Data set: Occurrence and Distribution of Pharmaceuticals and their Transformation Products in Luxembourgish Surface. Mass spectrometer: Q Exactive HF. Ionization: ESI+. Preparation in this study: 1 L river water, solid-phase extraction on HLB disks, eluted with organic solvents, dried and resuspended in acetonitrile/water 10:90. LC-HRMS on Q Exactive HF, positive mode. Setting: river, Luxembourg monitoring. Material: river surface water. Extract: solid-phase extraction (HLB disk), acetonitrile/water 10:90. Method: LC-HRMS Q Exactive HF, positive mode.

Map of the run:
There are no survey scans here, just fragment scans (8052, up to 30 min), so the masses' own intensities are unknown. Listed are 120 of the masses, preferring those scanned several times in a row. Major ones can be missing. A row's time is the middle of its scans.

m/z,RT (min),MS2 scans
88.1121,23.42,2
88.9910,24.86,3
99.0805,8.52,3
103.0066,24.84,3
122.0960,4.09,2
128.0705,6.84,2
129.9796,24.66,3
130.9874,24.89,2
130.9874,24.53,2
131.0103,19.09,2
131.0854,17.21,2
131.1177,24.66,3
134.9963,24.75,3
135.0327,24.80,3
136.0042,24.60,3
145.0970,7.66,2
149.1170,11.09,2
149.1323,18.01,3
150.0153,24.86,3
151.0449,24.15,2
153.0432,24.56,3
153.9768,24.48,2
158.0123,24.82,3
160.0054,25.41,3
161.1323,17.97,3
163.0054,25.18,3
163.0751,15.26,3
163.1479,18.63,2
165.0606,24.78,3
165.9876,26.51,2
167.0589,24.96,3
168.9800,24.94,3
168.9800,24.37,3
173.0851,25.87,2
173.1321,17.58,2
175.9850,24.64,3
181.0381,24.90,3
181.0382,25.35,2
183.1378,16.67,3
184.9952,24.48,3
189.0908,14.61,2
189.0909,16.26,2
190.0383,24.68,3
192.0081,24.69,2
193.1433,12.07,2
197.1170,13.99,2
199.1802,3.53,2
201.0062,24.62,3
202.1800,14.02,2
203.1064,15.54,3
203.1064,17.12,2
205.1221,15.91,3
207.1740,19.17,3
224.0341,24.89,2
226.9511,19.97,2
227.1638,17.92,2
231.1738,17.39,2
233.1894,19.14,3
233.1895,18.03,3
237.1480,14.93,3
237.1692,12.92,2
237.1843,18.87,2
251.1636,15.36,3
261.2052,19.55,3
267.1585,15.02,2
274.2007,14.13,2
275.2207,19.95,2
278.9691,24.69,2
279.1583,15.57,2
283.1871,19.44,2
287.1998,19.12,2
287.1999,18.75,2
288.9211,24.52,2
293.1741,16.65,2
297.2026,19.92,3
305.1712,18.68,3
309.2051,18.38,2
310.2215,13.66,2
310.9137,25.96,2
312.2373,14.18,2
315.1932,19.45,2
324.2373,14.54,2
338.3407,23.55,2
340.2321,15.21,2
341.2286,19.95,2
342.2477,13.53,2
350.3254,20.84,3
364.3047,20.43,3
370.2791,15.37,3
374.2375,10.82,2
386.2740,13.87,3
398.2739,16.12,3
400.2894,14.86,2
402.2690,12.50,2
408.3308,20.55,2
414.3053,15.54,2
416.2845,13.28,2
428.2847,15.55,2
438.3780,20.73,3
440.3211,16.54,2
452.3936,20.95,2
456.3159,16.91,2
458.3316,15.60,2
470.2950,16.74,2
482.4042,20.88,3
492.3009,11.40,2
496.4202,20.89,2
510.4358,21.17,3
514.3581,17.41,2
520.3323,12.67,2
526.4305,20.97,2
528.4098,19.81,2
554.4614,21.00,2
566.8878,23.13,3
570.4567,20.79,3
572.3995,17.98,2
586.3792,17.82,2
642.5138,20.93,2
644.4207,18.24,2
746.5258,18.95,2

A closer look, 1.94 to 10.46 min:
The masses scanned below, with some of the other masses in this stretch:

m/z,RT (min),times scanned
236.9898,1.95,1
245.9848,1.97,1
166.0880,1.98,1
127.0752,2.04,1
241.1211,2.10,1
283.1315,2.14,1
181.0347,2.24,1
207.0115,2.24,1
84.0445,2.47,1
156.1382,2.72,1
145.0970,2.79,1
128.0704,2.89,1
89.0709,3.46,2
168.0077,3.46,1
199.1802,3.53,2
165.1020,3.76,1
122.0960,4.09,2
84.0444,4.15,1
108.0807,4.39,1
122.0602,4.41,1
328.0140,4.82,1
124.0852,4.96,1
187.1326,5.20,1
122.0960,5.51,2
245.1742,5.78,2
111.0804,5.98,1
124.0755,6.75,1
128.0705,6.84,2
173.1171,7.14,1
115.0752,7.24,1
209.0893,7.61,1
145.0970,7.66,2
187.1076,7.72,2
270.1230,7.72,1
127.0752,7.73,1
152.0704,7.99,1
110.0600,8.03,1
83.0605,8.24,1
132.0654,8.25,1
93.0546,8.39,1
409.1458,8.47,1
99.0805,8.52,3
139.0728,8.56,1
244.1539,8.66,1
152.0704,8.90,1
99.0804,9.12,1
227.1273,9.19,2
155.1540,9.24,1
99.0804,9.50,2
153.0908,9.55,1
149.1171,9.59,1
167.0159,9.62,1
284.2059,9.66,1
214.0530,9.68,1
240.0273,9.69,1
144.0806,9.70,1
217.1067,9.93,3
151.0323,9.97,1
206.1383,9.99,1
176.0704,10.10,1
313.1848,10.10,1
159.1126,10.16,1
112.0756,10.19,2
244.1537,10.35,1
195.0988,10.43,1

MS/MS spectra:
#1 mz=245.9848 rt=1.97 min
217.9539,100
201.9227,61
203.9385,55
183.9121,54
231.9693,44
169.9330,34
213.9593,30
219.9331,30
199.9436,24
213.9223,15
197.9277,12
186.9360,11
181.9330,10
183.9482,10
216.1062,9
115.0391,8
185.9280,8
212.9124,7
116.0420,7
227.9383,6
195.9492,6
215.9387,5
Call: Likely inorganic or metal-containing ion. Confidence 0.80.

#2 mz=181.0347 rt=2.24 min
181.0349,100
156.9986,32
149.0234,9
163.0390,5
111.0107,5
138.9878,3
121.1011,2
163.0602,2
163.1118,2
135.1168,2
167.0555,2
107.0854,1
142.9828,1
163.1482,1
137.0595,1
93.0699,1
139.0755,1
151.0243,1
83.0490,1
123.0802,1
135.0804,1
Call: No formula scored well. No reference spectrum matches.

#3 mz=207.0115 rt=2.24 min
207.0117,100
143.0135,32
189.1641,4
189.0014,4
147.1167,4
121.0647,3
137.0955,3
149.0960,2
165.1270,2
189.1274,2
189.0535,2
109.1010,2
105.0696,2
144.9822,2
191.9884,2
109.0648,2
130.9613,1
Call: Losses from the precursor: H2O to 189.0014. Ranked ion formulas (unconfirmed): C10H7O3S+, score 0.26. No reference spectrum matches.

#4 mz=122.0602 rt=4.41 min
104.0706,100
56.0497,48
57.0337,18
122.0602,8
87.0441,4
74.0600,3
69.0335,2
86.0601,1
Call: Likely formula C7H7NO ([M+H]+, ion C7H8NO+).

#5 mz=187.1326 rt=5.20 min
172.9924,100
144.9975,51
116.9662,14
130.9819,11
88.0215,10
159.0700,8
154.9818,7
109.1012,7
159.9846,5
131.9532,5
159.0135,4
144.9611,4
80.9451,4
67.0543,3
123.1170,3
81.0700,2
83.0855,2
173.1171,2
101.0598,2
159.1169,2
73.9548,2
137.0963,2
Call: The ion is C10H19O3+. This ion alone may not settle the call. Some main peaks are unassigned, so the spectrum may be mixed.

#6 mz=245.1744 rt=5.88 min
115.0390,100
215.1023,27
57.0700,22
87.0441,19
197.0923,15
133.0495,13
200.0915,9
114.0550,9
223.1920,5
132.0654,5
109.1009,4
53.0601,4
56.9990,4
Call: Ion formula probably C13H25O4+. Confidence 0.64.
Assigned peaks: 57.0700 C4H9+; 87.0441 C4H7O2+; 109.1009 C8H13+; 115.0390 C5H7O3+; 133.0495 C5H9O4+

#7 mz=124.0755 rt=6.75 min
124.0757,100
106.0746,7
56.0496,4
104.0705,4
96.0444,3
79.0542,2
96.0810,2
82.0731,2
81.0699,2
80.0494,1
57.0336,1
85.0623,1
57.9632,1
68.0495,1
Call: The ion is C7H10NO+. Confidence 0.96.
Assigned peaks: 56.0496 C3H6N+ loss of C4H4O; 57.0336 C3H5O+ loss of C4H5N; 68.0495 C4H6N+ loss of C3H4O; 79.0542 C6H7+ loss of CH3NO; 80.0494 C5H6N+ loss of C2H4O; 81.0699 C6H9+ loss of HNCO; 96.0444 C5H6NO+ loss of C2H4; 96.0810 C6H10N+ loss of CO; 124.0757 C7H10NO+ precursor

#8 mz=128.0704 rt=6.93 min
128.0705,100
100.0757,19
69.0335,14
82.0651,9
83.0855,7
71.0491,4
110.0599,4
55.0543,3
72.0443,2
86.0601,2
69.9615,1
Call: The ion is C6H10NO2+. Confidence 1.00.
Assigned peaks: 55.0543 C4H7+ loss of C2H3NO2; 69.0335 C4H5O+ loss of C2H5NO; 71.0491 C4H7O+ loss of C2H3NO; 72.0443 C3H6NO+ loss of C3H4O; 82.0651 C5H8N+ loss of CH2O2; 86.0601 C4H8NO+ loss of C2H2O; 100.0757 C5H10NO+ loss of CO; 110.0599 C6H8NO+ loss of H2O; 128.0705 C6H10NO2+ precursor

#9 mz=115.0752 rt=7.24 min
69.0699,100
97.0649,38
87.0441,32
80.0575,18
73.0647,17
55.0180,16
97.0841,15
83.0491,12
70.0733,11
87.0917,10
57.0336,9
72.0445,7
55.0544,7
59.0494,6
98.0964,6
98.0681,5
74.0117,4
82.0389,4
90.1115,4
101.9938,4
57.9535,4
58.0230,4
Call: Likely formula C6H10O2 ([M+H]+, ion C6H11O2+). Confidence 0.98.
Structure candidates for C6H10O2 [M+H]+, most likely first: Caprolactone, O=C1CCCCCO1 26%; 3-hexenoic acid, CCC=CCC(=O)O 9%; 5-Hexanolide, CC1CCCC(=O)O1 4%; 4-Methyl-2-pentenoic acid, CC(C)C=CC(=O)O 4%; none of these 57%
Assigned peaks: 55.0180 C3H3O+ loss of C3H8O; 55.0544 C4H7+ loss of C2H4O2; 57.0336 C3H5O+ loss of C3H6O; 59.0494 C3H7O+ loss of C3H4O; 69.0699 C5H9+ loss of CH2O2; 73.0647 C4H9O+ loss of C2H2O; 83.0491 C5H7O+ loss of CH4O; 87.0441 C4H7O2+ loss of C2H4; 97.0649 C6H9O+ loss of H2O

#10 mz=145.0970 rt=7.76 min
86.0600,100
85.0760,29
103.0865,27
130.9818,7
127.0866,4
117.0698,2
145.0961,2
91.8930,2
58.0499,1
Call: The ion is C6H13N2O2+. Confidence 1.00. Class: Carboxylic acids and derivatives.
Assigned peaks: 85.0760 C4H9N2+ loss of C2H4O2; 86.0600 C4H8NO+ loss of C2H5NO; 103.0865 C4H11N2O+ loss of C2H2O; 127.0866 C6H11N2O+ loss of H2O; 145.0961 C6H13N2O2+ precursor

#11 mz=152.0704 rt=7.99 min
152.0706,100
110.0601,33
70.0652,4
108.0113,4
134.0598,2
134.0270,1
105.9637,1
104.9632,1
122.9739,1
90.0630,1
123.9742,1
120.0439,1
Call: Likely formula C8H9NO2 ([M+H]+, ion C8H10NO2+). Confidence 0.97.
Structure candidates for C8H9NO2 [M+H]+, most likely first: Acetaminophen, CC(=O)Nc1ccc(O)cc1 36%; none of these 64%
Assigned peaks: 70.0652 C4H8N+ loss of C4H2O2; 110.0601 C6H8NO+ loss of C2H2O; 134.0598 C8H8NO+ loss of H2O; 152.0706 C8H10NO2+ precursor

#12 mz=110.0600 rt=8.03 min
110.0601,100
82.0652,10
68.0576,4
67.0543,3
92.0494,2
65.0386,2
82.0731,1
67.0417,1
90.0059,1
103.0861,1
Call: Likely formula C6H7NO ([M+H]+, ion C6H8NO+). Confidence 0.84.
Assigned peaks: 65.0386 C5H5+ loss of CH3NO; 67.0543 C5H7+ loss of HNCO; 82.0652 C5H8N+ loss of CO; 92.0494 C6H6N+ loss of H2O; 110.0601 C6H8NO+ precursor

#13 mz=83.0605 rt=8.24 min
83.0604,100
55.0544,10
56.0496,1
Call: Likely formula C4H6N2 ([M+H]+, ion C4H7N2+).

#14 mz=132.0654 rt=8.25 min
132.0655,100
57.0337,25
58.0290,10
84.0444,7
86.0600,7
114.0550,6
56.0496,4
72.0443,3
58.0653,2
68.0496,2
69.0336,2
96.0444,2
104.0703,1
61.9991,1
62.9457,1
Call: The ion is C5H10NO3+. Confidence 1.00.
Assigned peaks: 56.0496 C3H6N+ loss of C2H4O3; 57.0337 C3H5O+ loss of C2H5NO2; 58.0290 C2H4NO+ loss of C3H6O2; 58.0653 C3H8N+ loss of C2H2O3; 68.0496 C4H6N+ loss of CH2O2 + H2O; 69.0336 C4H5O+ loss of CH5NO2; 72.0443 C3H6NO+ loss of C2H4O2; 84.0444 C4H6NO+ loss of CH4O2; 86.0600 C4H8NO+ loss of CH2O2; 96.0444 C5H6NO+ loss of 2 H2O; 104.0703 C4H10NO2+ loss of CO; 114.0550 C5H8NO2+ loss of H2O; 132.0655 C5H10NO3+ precursor

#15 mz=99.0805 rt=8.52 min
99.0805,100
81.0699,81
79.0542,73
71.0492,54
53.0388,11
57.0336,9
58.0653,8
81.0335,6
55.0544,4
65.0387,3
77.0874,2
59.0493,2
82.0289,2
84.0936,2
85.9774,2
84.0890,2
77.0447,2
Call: The ion is C6H11O+. Confidence 1.00. Class: Organooxygen compounds.
Assigned peaks: 53.0388 C4H5+ loss of C2H6O; 55.0544 C4H7+ loss of C2H4O; 57.0336 C3H5O+ loss of C3H6; 71.0492 C4H7O+ loss of C2H4; 81.0699 C6H9+ loss of H2O; 99.0805 C6H11O+ precursor

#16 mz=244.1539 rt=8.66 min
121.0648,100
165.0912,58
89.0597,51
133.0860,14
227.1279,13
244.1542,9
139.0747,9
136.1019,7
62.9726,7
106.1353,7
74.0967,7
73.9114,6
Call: The ion is C12H22NO4+. Confidence 0.99. Class: Phenol ethers.
Assigned peaks: 89.0597 C4H9O2+; 121.0648 C8H9O+; 133.0860 C6H13O3+; 139.0747 C8H11O2+; 165.0912 C10H13O2+; 227.1279 C12H19O4+ loss of NH3; 244.1542 C12H22NO4+ precursor

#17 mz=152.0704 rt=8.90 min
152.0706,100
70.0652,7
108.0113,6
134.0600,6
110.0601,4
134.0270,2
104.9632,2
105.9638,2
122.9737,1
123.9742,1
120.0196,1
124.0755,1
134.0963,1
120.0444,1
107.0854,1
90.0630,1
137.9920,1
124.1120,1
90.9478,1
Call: Likely formula C8H9NO2 ([M+H]+, ion C8H10NO2+). Confidence 0.93.
Assigned peaks: 70.0652 C4H8N+ loss of C4H2O2; 110.0601 C6H8NO+ loss of C2H2O; 120.0196 C7H4O2+•; 120.0444 C7H6NO+ loss of CH4O; 124.0755 C7H10NO+ loss of CO; 134.0600 C8H8NO+ loss of H2O; 152.0706 C8H10NO2+ precursor

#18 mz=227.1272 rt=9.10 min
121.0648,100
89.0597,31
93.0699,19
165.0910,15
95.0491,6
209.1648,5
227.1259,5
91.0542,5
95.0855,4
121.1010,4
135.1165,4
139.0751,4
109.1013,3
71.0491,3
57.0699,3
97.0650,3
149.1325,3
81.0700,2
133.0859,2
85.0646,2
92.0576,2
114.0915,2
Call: Ion formula probably C12H19O4+. Confidence 0.82.
Assigned peaks: 89.0597 C4H9O2+; 91.0542 C7H7+; 93.0699 C7H9+; 95.0491 C6H7O+; 95.0855 C7H11+; 121.0648 C8H9O+; 165.0910 C10H13O2+ loss of C2H6O2; 227.1259 C12H19O4+ precursor

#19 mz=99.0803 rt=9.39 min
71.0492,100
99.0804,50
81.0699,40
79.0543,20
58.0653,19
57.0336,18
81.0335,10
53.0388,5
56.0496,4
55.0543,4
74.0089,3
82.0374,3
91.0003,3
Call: The ion is C6H11O+. Confidence 1.00.
Assigned peaks: 53.0388 C4H5+ loss of C2H6O; 57.0336 C3H5O+ loss of C3H6; 71.0492 C4H7O+ loss of C2H4; 81.0699 C6H9+ loss of H2O; 99.0804 C6H11O+ precursor

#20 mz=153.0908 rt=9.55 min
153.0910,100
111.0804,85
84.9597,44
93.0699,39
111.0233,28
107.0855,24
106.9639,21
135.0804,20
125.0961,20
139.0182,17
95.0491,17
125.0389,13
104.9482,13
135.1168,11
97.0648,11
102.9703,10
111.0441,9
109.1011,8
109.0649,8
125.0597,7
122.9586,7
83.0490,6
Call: The ion is C9H13O2+. Confidence 0.98.
Assigned peaks: 83.0490 C5H7O+ loss of C4H6O; 93.0699 C7H9+ loss of C2H4O2; 95.0491 C6H7O+ loss of C3H6O; 97.0648 C6H9O+ loss of C3H4O; 107.0855 C8H11+ loss of CH2O2; 109.0649 C7H9O+ loss of C2H4O; 109.1011 C8H13+ loss of CO2; 111.0441 C6H7O2+ loss of C3H6; 111.0804 C7H11O+ loss of C2H2O; 125.0597 C7H9O2+ loss of C2H4; 125.0961 C8H13O+ loss of CO; 135.0804 C9H11O+ loss of H2O; 153.0910 C9H13O2+ precursor

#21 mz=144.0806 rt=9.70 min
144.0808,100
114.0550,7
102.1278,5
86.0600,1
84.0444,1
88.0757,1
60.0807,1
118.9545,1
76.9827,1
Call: Ion formula probably C10H10N+. This ion alone may not settle the call.

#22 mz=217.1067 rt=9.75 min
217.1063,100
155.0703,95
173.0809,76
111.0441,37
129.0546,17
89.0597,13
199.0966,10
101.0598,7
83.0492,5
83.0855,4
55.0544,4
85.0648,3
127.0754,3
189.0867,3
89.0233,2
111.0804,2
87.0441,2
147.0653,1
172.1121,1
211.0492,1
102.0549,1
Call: The ion is C10H17O5+. Confidence 0.99.
Assigned peaks: 83.0492 C5H7O+; 83.0855 C6H11+; 89.0597 C4H9O2+; 101.0598 C5H9O2+; 111.0441 C6H7O2+; 129.0546 C6H9O3+ loss of C4H8O2; 155.0703 C8H11O3+ loss of C2H6O2; 173.0809 C8H13O4+ loss of C2H4O; 199.0966 C10H15O4+ loss of H2O; 217.1063 C10H17O5+ precursor

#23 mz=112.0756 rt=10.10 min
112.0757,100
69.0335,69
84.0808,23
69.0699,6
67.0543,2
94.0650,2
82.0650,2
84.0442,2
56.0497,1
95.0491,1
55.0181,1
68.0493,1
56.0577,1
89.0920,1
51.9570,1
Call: The ion is C6H10NO+. Confidence 1.00. Class: Pyrrolidines.
Assigned peaks: 69.0335 C4H5O+ loss of C2H5N; 69.0699 C5H9+ loss of HNCO; 84.0808 C5H10N+ loss of CO; 112.0757 C6H10NO+ precursor

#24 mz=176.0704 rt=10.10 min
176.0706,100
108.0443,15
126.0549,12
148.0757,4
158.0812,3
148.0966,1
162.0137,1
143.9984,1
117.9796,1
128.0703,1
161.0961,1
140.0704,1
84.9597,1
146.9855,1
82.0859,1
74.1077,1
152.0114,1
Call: The ion is C10H10NO2+. Confidence 0.97.
Assigned peaks: 108.0443 C6H6NO+ loss of C4H4O; 126.0549 C6H8NO2+ loss of C4H2; 148.0757 C9H10NO+ loss of CO; 176.0706 C10H10NO2+ precursor

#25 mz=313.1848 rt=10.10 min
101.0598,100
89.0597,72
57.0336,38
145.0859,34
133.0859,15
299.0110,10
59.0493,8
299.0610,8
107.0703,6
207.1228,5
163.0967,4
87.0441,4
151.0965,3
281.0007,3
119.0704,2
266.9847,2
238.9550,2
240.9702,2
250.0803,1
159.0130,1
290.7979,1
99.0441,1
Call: Likely formula C13H28O8 ([M+H]+, ion C13H29O8+). Confidence 0.99. Class: Glycerolipids.
Structure candidates for C13H28O8 [M+H]+, most likely first: OCCOCCOCCOCC(O)COCCOCCO (in silico) 13%; OCCOCCOCCOCC(CO)OCCOCCO 8%; OCCOCCOCC(COCCO)OCCOCCO 4%; pentaerythritol ethoxylate (3/4 EO/OH), OCCOCC(COCCO)(COCCO)COCCO 3%; none of these 72%
Assigned peaks: 57.0336 C3H5O+; 59.0493 C3H7O+; 89.0597 C4H9O2+; 101.0598 C5H9O2+; 107.0703 C4H11O3+; 133.0859 C6H13O3+; 145.0859 C7H13O3+; 207.1228 C9H19O5+

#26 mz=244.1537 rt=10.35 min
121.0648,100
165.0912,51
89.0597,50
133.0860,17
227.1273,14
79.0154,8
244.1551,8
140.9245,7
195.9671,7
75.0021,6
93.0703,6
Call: The ion is C12H22NO4+. Confidence 0.99. Class: Phenol ethers.
Assigned peaks: 89.0597 C4H9O2+; 93.0703 C7H9+; 121.0648 C8H9O+; 133.0860 C6H13O3+; 165.0912 C10H13O2+; 227.1273 C12H19O4+ loss of NH3; 244.1551 C12H22NO4+ precursor

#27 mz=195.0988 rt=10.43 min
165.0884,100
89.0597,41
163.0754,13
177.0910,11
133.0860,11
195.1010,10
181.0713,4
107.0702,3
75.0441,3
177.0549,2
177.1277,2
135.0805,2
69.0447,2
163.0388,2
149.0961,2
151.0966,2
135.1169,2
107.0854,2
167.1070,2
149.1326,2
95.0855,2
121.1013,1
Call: Ion formula probably C9H16NaO3+. Confidence 0.65.
Assigned peaks: 89.0597 C4H9O2+; 133.0860 C6H13O3+ loss of C3H3Na; 165.0884 C8H14NaO2+ loss of CH2O; 195.1010 C9H16NaO3+ precursor

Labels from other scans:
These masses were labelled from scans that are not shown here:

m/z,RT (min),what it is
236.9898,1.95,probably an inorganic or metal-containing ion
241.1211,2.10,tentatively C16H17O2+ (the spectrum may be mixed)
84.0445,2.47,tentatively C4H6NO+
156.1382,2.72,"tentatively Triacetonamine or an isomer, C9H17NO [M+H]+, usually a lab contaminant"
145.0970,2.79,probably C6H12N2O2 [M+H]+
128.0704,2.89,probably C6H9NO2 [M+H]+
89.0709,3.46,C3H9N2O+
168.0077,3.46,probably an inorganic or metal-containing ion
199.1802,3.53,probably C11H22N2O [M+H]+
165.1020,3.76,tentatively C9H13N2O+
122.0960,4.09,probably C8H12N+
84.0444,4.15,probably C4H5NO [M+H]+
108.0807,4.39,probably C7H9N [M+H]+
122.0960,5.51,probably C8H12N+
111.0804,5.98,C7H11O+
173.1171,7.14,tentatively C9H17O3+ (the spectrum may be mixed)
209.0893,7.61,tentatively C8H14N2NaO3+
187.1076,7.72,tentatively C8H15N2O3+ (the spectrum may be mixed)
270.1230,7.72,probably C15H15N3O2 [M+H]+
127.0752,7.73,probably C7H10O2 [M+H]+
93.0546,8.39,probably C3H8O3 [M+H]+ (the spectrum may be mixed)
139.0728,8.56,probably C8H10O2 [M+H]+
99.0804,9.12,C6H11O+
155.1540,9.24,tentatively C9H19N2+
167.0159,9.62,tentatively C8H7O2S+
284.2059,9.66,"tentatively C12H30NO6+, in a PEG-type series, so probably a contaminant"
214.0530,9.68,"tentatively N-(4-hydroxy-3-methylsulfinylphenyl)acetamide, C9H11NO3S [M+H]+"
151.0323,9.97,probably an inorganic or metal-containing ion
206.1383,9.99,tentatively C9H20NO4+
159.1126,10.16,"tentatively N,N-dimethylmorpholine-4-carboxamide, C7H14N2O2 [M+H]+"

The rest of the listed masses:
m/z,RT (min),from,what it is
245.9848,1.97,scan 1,probably an inorganic or metal-containing ion
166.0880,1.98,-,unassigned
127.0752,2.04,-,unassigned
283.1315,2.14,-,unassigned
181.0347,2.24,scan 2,unassigned
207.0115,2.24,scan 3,unassigned
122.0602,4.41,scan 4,probably C7H7NO [M+H]+
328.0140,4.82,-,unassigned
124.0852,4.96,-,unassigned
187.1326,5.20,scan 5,probably C10H19O3+ (the spectrum may be mixed)
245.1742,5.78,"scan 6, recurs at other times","tentatively C13H25O4+ (perhaps background, or a peak's tail)"
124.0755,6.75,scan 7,C7H10NO+
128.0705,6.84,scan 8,C6H10NO2+
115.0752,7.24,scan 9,probably C6H10O2 [M+H]+
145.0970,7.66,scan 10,C6H13N2O2+
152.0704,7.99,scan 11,probably C8H9NO2 [M+H]+
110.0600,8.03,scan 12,probably C6H7NO [M+H]+
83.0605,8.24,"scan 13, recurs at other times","probably C4H6N2 [M+H]+ (perhaps background, or a peak's tail)"
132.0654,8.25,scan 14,C5H10NO3+
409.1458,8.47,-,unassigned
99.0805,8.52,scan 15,C6H11O+
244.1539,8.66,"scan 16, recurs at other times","C12H22NO4+ (perhaps background, or a peak's tail)"
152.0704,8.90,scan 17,probably C8H9NO2 [M+H]+
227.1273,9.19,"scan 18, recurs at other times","tentatively C12H19O4+ (perhaps background, or a peak's tail)"
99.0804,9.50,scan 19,C6H11O+
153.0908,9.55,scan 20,C9H13O2+
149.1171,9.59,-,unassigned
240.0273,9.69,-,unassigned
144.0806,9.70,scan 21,tentatively C10H10N+
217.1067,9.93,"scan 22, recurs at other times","C10H17O5+ (perhaps background, or a peak's tail)"
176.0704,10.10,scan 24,C10H10NO2+
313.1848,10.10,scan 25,"probably C13H28O8 [M+H]+, in a PEG-type series, so probably a contaminant"
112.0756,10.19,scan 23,C6H10NO+
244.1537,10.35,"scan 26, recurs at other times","C12H22NO4+ (perhaps background, or a peak's tail)"
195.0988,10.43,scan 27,tentatively C9H16NaO3+